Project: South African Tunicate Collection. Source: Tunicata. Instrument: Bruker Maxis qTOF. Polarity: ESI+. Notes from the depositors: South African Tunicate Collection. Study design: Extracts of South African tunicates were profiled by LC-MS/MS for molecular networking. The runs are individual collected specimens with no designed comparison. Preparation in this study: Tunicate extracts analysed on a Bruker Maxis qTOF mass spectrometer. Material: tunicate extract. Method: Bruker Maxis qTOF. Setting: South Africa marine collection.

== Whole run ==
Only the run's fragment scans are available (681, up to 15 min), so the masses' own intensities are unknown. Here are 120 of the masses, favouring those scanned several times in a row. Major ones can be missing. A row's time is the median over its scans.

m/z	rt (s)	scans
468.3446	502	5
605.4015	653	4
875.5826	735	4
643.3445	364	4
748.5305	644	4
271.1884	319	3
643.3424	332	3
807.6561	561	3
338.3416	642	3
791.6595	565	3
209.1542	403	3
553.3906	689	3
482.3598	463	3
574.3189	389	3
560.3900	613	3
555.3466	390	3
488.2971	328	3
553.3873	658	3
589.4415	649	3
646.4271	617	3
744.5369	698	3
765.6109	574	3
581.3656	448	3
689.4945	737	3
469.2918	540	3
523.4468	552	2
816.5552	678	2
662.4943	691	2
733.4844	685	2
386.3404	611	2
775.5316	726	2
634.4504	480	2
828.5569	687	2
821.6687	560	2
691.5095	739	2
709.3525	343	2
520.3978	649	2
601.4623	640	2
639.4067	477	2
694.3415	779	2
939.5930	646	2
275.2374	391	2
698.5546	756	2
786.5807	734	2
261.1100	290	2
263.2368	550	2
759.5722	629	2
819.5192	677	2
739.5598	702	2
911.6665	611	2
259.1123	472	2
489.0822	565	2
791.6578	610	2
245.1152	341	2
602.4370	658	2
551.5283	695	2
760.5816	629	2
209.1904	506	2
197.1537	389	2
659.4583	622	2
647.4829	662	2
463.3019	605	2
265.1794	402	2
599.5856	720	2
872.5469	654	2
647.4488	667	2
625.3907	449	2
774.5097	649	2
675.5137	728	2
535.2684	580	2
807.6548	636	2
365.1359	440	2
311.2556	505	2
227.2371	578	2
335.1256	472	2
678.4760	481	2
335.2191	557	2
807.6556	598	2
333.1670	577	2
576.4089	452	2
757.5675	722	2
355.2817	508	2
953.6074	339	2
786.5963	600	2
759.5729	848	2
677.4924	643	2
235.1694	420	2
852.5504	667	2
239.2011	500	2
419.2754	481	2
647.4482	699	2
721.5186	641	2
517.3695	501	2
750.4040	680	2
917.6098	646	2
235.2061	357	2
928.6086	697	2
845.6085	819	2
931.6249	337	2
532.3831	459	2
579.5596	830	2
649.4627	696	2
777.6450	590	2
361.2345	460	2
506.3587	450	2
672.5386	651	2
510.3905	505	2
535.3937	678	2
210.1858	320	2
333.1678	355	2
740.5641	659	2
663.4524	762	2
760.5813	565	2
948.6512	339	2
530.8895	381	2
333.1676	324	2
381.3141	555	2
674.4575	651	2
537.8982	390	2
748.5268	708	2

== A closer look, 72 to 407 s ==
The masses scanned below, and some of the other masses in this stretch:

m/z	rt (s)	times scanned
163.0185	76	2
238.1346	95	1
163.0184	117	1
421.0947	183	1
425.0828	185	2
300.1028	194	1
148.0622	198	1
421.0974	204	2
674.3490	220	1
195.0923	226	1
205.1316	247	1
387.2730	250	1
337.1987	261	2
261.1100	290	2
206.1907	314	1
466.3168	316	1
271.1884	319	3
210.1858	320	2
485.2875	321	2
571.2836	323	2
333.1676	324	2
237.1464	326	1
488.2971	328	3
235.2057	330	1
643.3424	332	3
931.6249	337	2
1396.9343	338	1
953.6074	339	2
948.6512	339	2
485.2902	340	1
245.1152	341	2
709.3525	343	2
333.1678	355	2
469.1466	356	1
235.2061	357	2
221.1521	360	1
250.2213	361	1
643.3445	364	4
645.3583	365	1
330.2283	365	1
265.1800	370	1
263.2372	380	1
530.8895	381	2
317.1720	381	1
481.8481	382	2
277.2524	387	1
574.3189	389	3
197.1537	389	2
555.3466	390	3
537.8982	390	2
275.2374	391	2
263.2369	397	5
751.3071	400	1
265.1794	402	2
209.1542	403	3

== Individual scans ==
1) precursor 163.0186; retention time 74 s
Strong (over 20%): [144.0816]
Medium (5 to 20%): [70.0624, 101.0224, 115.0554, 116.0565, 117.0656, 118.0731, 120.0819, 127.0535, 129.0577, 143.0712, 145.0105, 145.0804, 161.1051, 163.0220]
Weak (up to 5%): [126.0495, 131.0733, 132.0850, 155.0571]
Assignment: Not annotated.

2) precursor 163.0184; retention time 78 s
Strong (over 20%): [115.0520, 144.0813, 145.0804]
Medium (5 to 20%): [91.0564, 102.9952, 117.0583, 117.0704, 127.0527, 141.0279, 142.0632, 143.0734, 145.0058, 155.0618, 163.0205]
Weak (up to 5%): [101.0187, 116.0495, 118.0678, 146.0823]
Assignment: Not annotated.

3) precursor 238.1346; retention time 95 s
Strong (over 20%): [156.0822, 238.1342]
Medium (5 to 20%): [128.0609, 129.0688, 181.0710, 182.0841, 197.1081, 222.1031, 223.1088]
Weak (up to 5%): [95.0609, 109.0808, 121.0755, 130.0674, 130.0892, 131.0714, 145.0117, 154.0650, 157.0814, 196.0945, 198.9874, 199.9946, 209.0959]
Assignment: Likely formula C15H15N3 ([M+H]+, ion C15H16N3+). Estimated probability 0.78.
Peak assignments: 95.0609 C5H7N2+; 121.0755 C7H9N2+; 129.0688 C10H9+; 154.0650 C11H8N+; 156.0822 C11H10N+; 197.1081 C13H13N2+; 222.1031 C14H12N3+; 238.1342 precursor
Chance of each structure for C15H15N3 [M+H]+: 0.32 2,7-dimethylacridine-3,6-diamine, Cc1cc2cc3cc(C)c(N)cc3nc2cc1N; 0.68 something else

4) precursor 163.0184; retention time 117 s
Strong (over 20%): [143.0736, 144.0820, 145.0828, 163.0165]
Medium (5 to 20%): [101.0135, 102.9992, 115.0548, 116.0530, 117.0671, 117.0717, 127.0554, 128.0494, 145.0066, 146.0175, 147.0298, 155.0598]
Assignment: By mass alone: 128.0494 C9H6N+.

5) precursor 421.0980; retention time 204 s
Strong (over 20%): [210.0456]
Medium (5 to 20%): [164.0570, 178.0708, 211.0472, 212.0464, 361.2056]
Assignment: Ranked ion formulas (unconfirmed): C17H17N4O9+, score 0.20.

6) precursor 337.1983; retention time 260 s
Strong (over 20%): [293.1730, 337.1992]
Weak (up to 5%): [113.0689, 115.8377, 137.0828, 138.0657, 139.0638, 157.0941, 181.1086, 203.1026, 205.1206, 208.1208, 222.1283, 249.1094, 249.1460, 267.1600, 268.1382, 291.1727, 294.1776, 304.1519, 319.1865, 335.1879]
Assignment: Likely C1CN(c2nc(N3CCOCC3)nc(N3CCOCC3)n2)CCO1 (C15H24N6O3, [M+H]+). Estimated probability 0.72. Class: Triazines.
Peak assignments: 138.0657 C6H8N3O+; 181.1086 C8H13N4O+; 205.1206 C9H13N6+; 249.1460 C11H17N6O+; 293.1730 C13H21N6O2+; 319.1865 C15H23N6O2+; 337.1992 precursor
Chance of each structure for C15H24N6O3 [M+H]+: 0.72 C1CN(c2nc(N3CCOCC3)nc(N3CCOCC3)n2)CCO1; 0.04 4-(3,5-dimorpholin-4-yl-1,2,4-triazin-6-yl)morpholine, C1CN(c2nnc(N3CCOCC3)c(N3CCOCC3)n2)CCO1; 0.24 something else

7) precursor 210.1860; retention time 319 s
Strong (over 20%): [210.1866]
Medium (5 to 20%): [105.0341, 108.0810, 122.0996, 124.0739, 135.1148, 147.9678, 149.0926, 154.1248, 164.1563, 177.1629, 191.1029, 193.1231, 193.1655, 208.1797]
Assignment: Tentative composition C13H24NO+. This scan alone may not settle the call.

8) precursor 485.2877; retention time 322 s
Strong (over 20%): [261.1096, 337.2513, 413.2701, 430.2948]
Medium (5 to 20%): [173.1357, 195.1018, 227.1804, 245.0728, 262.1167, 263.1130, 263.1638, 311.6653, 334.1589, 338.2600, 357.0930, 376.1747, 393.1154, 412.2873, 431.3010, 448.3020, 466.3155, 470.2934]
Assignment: Tentative composition C27H42NaO6+. Estimated probability 0.60.
Peak assignments: 195.1018 C11H15O3+; 227.1804 C17H23+; 261.1096 C13H18NaO4+

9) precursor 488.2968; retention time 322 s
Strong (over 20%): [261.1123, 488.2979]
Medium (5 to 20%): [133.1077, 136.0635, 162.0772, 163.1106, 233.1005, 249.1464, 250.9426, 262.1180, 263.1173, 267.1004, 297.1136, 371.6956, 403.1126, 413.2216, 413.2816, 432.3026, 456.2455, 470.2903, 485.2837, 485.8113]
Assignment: Ion formula C26H43NNaO6+; adduct and structure open. This scan alone may not settle the call.

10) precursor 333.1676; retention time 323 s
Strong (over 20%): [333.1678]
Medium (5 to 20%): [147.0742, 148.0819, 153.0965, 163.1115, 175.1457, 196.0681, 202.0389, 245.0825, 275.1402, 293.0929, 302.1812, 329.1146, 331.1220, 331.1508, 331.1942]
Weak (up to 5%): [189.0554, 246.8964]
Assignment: Tentative composition C17H26NaO5+. This ion alone may not settle the call.

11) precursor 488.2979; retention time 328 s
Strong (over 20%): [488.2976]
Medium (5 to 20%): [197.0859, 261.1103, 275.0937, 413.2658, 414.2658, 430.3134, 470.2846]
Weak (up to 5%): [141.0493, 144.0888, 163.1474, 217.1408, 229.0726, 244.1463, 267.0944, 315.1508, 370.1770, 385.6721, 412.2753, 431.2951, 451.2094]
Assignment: Tentative composition C26H43NNaO6+. This scan alone may not settle the call.

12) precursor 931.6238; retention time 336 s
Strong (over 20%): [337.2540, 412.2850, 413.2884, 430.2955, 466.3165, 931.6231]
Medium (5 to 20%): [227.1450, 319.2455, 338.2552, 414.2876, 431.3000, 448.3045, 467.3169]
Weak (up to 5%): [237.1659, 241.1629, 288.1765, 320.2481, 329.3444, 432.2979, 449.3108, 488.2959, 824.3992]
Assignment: Ion formula C52H87N2O12+; adduct and structure open. Estimated probability 1.00. Class: Steroids and steroid derivatives.
Peak assignments: 227.1450 C16H19O+; 337.2540 C24H33O+; 412.2850 C26H38NO3+; 430.2955 C26H40NO4+; 466.3165 C26H44NO6+; 931.6231 precursor

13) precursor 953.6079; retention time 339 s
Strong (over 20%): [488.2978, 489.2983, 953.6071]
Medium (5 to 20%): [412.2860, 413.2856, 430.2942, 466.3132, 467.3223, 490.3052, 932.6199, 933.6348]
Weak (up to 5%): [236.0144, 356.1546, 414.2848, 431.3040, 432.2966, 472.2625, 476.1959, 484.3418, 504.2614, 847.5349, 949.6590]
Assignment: Ion formula C52H86N2NaO12+; adduct and structure open. Estimated probability 1.00. Class: Steroids and steroid derivatives.

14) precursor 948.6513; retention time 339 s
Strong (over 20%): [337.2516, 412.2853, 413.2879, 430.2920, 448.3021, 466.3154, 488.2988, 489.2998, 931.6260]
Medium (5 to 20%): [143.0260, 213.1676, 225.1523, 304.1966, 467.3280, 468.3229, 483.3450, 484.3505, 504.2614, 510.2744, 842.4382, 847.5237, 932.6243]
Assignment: Tentatively glycocholic acid, CC(CCC(=O)NCC(=O)O)C1CCC2C3C(O)CC4CC(O)CCC4(C)C3CC(O)C12C or a related isomer (C26H43NO6, [2M+NH4]+). Estimated probability 0.52. Class: Steroids and steroid derivatives. This ion alone may not settle the call.
Peak assignments: 412.2853 C26H38NO3+; 430.2920 C21H40N3O6+; 468.3229 C28H42N3O3+; 931.6260 C52H87N2O12+; 932.6243 C51H86N3O12+

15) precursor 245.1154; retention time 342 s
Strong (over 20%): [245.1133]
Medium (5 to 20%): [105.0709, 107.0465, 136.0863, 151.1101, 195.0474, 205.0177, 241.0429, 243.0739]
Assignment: Ion formula C13H18NaO3+; adduct and structure open. This ion alone may not settle the call.

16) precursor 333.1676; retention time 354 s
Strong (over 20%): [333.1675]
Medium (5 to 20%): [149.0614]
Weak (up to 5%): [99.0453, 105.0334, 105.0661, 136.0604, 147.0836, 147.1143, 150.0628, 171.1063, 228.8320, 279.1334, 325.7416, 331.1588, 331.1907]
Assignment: Tentative composition C17H26NaO5+. This scan alone may not settle the call.

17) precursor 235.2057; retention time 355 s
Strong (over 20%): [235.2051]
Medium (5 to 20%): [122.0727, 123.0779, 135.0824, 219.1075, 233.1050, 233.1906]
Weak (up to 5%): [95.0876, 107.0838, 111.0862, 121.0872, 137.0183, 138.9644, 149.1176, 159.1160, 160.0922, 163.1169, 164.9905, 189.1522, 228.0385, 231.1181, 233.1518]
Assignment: Tentative composition C16H27O+. This scan alone may not settle the call.

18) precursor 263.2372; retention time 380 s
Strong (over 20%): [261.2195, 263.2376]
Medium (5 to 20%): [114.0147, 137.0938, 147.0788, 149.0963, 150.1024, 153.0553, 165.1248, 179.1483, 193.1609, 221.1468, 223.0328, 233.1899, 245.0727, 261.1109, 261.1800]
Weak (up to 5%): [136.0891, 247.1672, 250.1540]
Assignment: Tentative composition C18H31O+. This scan alone may not settle the call.

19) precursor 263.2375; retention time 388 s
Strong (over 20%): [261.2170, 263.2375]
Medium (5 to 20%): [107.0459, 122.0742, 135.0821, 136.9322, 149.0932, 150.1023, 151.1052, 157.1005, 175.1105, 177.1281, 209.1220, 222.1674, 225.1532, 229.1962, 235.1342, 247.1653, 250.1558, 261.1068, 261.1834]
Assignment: Tentative composition C18H31O+. This scan alone may not settle the call.

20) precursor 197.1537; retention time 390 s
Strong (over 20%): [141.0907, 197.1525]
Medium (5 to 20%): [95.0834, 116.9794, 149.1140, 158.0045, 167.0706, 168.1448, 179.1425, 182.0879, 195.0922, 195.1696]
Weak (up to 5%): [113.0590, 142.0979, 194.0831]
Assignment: Likely formula C12H20O2 ([M+H]+, ion C12H21O2+).

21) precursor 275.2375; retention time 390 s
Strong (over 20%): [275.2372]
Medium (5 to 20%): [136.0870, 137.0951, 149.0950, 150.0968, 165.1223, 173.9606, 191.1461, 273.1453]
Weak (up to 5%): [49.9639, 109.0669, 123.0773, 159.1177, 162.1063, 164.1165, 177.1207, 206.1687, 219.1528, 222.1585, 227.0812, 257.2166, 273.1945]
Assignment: Tentative composition C19H31O+.

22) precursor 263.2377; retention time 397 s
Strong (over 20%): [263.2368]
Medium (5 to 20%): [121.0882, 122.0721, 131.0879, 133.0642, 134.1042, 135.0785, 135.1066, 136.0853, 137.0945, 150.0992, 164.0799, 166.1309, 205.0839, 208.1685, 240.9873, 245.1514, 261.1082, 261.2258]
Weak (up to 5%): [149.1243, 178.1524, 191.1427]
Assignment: Tentative composition C18H31O+. This scan alone may not settle the call.

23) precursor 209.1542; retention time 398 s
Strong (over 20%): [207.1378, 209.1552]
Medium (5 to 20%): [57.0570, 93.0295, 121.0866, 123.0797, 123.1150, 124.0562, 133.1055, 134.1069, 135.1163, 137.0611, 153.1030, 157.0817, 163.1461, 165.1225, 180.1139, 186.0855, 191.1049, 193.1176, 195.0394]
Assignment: Likely formula C13H20O2 ([M+H]+, ion C13H21O2+).

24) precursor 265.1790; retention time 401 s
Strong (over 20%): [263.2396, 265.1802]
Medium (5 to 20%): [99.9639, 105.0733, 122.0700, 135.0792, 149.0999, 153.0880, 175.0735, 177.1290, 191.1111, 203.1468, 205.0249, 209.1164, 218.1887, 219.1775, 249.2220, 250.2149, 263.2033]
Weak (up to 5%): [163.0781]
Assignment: Tentative composition C16H25O3+. This scan alone may not settle the call.

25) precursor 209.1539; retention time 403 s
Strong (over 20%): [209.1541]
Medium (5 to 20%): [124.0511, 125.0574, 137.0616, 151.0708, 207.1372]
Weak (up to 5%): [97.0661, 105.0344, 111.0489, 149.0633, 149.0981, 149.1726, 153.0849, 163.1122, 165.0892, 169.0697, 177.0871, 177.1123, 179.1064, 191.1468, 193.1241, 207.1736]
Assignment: Likely formula C13H20O2 ([M+H]+, ion C13H21O2+).

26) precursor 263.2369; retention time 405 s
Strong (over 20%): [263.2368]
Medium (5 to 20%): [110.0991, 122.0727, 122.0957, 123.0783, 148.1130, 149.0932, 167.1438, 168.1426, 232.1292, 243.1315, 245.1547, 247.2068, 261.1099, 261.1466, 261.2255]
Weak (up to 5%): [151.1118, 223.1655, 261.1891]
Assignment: Tentative composition C18H31O+. This scan alone may not settle the call.

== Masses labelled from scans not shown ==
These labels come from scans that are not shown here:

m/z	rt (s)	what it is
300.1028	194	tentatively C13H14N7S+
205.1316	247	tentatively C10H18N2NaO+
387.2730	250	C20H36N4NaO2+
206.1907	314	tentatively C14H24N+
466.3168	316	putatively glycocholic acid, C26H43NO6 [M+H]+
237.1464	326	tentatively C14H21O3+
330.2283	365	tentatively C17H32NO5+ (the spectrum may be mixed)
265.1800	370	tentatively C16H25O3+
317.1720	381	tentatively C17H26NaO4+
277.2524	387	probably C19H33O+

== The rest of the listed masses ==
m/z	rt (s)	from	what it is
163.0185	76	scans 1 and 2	unassigned
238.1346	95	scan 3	probably C15H15N3 [M+H]+
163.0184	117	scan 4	unassigned
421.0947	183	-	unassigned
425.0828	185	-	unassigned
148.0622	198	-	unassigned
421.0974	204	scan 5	unassigned
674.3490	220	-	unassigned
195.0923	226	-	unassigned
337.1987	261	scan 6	likely C1CN(c2nc(N3CCOCC3)nc(N3CCOCC3)n2)CCO1, C15H24N6O3 [M+H]+, usually a lab contaminant
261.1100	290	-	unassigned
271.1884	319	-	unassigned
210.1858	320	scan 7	tentatively C13H24NO+
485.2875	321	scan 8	tentatively C27H42NaO6+
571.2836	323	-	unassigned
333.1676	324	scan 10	tentatively C17H26NaO5+
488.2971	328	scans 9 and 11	probably C26H43NNaO6+
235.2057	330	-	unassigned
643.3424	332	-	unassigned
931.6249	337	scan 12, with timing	probably [2M+H]+ of the molecule that gives 948.6512 (tentatively glycocholic acid or an isomer)
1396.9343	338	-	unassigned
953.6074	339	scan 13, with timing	probably [2M+Na]+ of the molecule that gives 948.6512 (tentatively glycocholic acid or an isomer)
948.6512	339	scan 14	tentatively glycocholic acid or an isomer, C26H43NO6 [2M+NH4]+
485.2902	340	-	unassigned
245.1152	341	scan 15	probably C13H18NaO3+
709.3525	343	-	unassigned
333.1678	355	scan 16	tentatively C17H26NaO5+
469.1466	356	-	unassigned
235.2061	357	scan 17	tentatively C16H27O+
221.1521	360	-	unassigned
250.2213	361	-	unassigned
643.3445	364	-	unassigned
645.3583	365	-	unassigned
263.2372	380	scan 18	tentatively C18H31O+
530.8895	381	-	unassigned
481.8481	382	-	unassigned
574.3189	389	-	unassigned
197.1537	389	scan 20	probably C12H20O2 [M+H]+
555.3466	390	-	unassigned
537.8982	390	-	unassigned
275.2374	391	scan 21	tentatively C19H31O+
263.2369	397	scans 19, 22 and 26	tentatively C18H31O+
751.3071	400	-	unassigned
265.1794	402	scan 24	tentatively C16H25O3+
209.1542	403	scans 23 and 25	probably C13H20O2 [M+H]+

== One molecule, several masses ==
- At 339 s, 3 masses probably come from one molecule, tentatively glycocholic acid or an isomer (C26H43NO6): 948.6512 [2M+NH4]+, 931.6249 [2M+H]+ and 953.6074 [2M+Na]+.